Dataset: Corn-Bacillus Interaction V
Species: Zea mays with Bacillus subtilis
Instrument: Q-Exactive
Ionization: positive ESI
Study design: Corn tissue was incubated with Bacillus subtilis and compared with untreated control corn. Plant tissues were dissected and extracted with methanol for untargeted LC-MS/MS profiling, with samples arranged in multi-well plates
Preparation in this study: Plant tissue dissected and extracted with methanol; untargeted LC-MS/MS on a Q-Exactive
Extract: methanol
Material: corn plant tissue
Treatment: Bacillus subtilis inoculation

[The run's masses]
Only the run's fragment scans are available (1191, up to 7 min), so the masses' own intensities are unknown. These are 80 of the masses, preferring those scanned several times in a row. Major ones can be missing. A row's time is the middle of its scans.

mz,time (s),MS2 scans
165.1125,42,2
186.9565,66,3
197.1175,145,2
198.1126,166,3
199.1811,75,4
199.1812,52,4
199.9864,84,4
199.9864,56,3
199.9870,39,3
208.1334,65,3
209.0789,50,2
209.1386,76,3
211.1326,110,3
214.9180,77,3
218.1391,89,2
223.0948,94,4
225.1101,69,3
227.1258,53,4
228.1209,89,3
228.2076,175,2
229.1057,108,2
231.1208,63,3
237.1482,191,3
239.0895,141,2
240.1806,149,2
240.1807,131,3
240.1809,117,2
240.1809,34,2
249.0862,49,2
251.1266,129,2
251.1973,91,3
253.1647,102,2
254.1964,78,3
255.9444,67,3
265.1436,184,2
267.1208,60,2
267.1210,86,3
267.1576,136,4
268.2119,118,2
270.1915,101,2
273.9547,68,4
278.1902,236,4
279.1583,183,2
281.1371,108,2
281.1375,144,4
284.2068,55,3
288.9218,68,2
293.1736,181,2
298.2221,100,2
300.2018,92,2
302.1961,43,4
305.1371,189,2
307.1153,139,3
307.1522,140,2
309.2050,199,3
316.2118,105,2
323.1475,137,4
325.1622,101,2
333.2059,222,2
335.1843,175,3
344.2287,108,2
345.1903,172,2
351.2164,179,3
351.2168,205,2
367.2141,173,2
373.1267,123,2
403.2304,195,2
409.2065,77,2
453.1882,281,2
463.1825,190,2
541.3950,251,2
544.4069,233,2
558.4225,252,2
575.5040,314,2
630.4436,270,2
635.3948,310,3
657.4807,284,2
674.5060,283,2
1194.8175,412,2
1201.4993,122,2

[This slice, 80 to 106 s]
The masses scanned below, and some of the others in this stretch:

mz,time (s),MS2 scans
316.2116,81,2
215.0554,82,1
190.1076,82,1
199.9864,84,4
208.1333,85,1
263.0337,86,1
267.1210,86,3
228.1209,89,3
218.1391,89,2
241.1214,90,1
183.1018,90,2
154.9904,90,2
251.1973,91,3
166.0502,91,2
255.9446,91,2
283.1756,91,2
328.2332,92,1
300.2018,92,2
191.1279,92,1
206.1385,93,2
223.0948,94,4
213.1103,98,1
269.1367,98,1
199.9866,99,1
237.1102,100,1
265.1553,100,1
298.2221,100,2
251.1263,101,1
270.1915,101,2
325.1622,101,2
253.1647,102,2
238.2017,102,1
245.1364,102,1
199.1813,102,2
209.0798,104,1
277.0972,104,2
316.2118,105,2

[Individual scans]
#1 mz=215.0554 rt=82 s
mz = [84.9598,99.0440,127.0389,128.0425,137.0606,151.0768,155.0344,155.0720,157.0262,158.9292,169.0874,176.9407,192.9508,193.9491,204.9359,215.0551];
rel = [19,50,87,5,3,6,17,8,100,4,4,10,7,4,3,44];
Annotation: Ion C9H11O6+, likely [M+H]+ of C9H10O6; structure open. (p = 0.91).
Peaks: 99.0440 = C5H7O2+; 127.0389 = C6H7O3+; 155.0344 = C7H7O4+; 215.0551 = C9H11O6+ precursor

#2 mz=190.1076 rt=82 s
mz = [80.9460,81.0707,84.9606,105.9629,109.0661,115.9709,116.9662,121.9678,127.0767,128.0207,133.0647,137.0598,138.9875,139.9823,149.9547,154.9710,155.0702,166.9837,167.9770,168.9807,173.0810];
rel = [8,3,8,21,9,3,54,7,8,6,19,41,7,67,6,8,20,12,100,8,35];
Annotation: Ion C8H16NO4+, likely [M+NH4]+ of C8H12O4; structure open. Much of the strong signal is not assigned to this ion.

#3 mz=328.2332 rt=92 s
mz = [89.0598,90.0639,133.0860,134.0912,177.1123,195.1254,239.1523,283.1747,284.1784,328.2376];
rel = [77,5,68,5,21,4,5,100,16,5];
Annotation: Tentatively CCOCCOCCOCCOCCOCCOCCO (C14H30O7, [M+NH4]+). (p = 0.62).
Ranked candidates for C14H30O7 [M+NH4]+: 62% CCOCCOCCOCCOCCOCCOCCO; 38% other
Peaks: 89.0598 = C4H9O2+; 133.0860 = C6H13O3+; 177.1123 = C8H17O4+; 283.1747 = C12H27O7+

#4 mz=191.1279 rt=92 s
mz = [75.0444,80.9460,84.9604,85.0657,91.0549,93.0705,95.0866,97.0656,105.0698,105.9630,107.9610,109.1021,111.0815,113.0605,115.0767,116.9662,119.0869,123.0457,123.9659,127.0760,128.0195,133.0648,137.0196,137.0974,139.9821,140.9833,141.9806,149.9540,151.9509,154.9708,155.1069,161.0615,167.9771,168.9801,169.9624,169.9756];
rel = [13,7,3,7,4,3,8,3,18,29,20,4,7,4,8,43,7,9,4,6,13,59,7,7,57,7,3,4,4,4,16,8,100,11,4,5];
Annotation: Best ion formula, uncertain: C9H19O4+. This ion alone may not settle the call. Much of the strong signal is not assigned to this ion.

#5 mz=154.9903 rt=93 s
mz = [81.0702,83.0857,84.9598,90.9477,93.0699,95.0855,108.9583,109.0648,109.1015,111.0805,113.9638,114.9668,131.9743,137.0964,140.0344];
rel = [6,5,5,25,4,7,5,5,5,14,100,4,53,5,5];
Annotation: Reads as iron adduct ion (FeC4H7N2O+). (p = 0.92)

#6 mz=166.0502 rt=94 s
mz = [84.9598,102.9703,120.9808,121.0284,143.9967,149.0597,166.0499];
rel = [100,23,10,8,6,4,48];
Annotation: Reads as calcium adduct ion (CaC2H12N3O3+). (p = 0.59)

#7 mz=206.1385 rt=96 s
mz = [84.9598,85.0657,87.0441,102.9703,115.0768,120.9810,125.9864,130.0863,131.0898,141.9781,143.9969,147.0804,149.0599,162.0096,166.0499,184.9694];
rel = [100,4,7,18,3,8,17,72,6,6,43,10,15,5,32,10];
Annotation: Best ion formula, uncertain: C9H20NO4+. The call may need more than this one scan. Much of the strong signal is not assigned to this ion.

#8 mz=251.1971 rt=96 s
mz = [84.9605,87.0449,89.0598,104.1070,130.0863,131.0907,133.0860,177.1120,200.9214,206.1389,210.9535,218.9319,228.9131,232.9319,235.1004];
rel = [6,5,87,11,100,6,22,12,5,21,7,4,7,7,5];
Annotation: Tentative formulas, best first: C11H27N2O4+ 0.51. Assuming C11H27N2O4+: assigned product ions: 206.1389 C9H20NO4+, 177.1120 C8H17O4+, 133.0860 C6H13O3+, 130.0863 C6H12NO2+, 104.1070 C5H14NO+, 89.0598 C4H9O2+, 87.0449 C4H7O2+. Mass differences fit C2H7N to 206.1389.

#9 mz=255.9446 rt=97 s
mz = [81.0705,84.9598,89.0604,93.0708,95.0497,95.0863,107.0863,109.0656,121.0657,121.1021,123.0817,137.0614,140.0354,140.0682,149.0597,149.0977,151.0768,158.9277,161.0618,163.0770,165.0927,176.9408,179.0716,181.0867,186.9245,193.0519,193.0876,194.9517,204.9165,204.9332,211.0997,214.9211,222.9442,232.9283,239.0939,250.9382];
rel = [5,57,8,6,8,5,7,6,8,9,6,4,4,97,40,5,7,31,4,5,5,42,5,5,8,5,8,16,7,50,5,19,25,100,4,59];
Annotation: Reads as inorganic or metal-containing ion. (p = 0.80)

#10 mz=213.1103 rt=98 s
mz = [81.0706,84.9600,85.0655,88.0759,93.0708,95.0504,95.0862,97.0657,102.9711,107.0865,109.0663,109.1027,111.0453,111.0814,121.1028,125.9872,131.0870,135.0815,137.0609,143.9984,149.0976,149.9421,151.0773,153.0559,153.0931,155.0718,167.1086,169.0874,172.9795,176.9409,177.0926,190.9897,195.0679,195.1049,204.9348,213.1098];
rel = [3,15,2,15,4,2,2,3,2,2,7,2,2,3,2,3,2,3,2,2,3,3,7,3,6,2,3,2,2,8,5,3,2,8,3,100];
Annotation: Fragments with one fitting formula: 88.0759 C4H10NO+, 85.0655 C5H9O+.

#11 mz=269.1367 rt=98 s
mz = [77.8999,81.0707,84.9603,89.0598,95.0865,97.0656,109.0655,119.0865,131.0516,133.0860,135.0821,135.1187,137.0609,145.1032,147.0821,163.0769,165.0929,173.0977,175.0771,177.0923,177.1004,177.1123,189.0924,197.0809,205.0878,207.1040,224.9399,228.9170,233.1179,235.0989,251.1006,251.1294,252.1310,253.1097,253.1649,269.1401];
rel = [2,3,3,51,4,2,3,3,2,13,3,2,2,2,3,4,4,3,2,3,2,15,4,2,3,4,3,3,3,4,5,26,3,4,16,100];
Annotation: Fragments with one fitting formula: 133.0860 C6H13O3+, 89.0598 C4H9O2+, 81.0707 C6H9+. Commonly read as 133.0860 (polyethylene glycol unit), 89.0598 (polyethylene glycol unit), though other structures fit.

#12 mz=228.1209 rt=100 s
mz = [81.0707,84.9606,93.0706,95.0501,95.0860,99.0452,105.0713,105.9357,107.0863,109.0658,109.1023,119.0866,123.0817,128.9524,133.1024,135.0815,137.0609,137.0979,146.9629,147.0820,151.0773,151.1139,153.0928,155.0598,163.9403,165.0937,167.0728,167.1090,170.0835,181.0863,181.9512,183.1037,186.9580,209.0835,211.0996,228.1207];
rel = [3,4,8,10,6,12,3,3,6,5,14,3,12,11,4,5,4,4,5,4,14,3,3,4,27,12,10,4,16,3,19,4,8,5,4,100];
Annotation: No confident match or formula.

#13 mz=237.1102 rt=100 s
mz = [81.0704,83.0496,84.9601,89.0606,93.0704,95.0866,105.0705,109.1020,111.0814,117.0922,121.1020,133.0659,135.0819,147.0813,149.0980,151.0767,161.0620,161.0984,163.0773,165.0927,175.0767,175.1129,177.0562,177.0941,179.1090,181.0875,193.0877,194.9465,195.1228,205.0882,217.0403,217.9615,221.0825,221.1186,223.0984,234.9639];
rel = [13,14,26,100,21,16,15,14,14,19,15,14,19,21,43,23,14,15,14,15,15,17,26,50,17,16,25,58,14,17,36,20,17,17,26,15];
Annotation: Best ion formula, uncertain: C11H18NaO4+. Much of the strong signal is not assigned to this ion.

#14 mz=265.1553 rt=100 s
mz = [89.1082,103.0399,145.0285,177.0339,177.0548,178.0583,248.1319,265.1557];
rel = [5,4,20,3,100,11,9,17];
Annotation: Ion formula C14H21N2O3+; adduct and structure open. A better scan would help confirm this. (p = 0.96).
Ranked candidates for C14H20N2O3 [M+H]+: 24% Feruloylputrescine, COc1cc(C=CC(=O)NCCCCN)ccc1O; 76% other
Peaks: 89.1082 = C4H13N2+; 145.0285 = C9H5O2+; 177.0548 = C10H9O3+; 265.1557 = C14H21N2O3+ precursor

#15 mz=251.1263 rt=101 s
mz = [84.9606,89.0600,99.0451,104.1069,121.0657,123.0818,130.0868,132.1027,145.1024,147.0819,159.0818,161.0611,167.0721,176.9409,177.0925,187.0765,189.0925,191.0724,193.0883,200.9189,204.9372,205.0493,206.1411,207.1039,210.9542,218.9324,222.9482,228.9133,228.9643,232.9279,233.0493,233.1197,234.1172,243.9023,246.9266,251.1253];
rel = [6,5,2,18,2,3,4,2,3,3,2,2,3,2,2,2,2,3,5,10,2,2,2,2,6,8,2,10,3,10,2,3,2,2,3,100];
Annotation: Fragments with one fitting formula: 132.1027 C6H14NO2+, 130.0868 C6H12NO2+, 104.1069 C5H14NO+, 89.0600 C4H9O2+. Commonly read as 104.1069 (choline), 89.0600 (polyethylene glycol unit), though other structures fit.

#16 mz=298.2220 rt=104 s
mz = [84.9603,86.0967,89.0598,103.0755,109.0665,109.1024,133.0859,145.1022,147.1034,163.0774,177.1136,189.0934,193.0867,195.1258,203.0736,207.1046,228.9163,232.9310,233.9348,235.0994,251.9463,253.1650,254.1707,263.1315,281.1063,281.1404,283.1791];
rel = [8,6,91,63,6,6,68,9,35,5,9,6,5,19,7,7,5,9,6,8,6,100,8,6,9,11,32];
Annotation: Best ion formula, uncertain: C13H32NO6+. A better scan would help confirm this. (p = 0.67).
Peaks: 89.0598 = C4H9O2+; 103.0755 = C5H11O2+; 133.0859 = C6H13O3+; 145.1022 = C11H13+; 253.1650 = C11H25O6+

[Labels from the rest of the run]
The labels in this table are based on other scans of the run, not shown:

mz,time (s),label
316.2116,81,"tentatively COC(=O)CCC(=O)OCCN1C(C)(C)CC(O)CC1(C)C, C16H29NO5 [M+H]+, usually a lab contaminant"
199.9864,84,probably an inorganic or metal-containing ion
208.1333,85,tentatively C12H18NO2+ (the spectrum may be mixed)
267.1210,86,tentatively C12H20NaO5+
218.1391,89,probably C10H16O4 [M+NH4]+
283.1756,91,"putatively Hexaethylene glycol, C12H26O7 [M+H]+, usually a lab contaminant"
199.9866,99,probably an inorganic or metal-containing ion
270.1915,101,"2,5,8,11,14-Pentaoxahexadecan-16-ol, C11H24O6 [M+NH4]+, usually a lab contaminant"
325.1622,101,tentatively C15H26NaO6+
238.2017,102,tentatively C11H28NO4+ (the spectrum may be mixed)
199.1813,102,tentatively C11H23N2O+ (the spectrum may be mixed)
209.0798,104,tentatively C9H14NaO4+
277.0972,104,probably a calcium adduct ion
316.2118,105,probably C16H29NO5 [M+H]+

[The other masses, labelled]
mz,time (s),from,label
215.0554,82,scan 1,probably C9H10O6 [M+H]+
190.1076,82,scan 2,probably C8H12O4 [M+NH4]+ (the spectrum may be mixed)
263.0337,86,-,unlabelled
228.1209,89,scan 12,unlabelled
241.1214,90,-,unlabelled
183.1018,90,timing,probably [M+H-H2O]+ of the molecule that gives 218.1391 (C10H16O4)
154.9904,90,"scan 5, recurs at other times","probably an iron adduct ion (perhaps background, or a peak's tail)"
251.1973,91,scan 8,unlabelled
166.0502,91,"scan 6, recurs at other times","probably a calcium adduct ion (perhaps background, or a peak's tail)"
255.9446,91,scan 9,probably an inorganic or metal-containing ion
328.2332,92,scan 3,"tentatively CCOCCOCCOCCOCCOCCOCCO, C14H30O7 [M+NH4]+, usually a lab contaminant"
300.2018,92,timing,"probably [M+NH4]+ of the molecule that gives 283.1756 (putatively Hexaethylene glycol), usually a lab contaminant"
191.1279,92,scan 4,tentatively C9H19O4+ (the spectrum may be mixed)
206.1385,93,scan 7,tentatively C9H20NO4+ (the spectrum may be mixed)
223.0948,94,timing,probably [M+Na]+ of the molecule that gives 218.1391 (C10H16O4)
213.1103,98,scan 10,unlabelled
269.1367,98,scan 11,unlabelled
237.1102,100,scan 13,tentatively C11H18NaO4+ (the spectrum may be mixed)
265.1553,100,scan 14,probably C14H21N2O3+
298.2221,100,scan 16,tentatively C13H32NO6+
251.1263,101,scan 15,unlabelled
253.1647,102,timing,"probably [M+H]+ of the molecule that gives 270.1915 (2,5,8,11,14-Pentaoxahexadecan-16-ol), usually a lab contaminant"
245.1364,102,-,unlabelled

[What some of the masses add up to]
- At 89 s, 3 masses probably come from one molecule, C10H16O4: 218.1391 [M+NH4]+, 223.0948 [M+Na]+ and 183.1018 [M+H-H2O]+.
- At 91 s, 2 masses probably come from one molecule, putatively Hexaethylene glycol (C12H26O7), usually a lab contaminant: 283.1756 [M+H]+ and 300.2018 [M+NH4]+.
- At 101 s, 2 masses probably come from one molecule, 2,5,8,11,14-Pentaoxahexadecan-16-ol (C11H24O6), usually a lab contaminant: 270.1915 [M+NH4]+ and 253.1647 [M+H]+.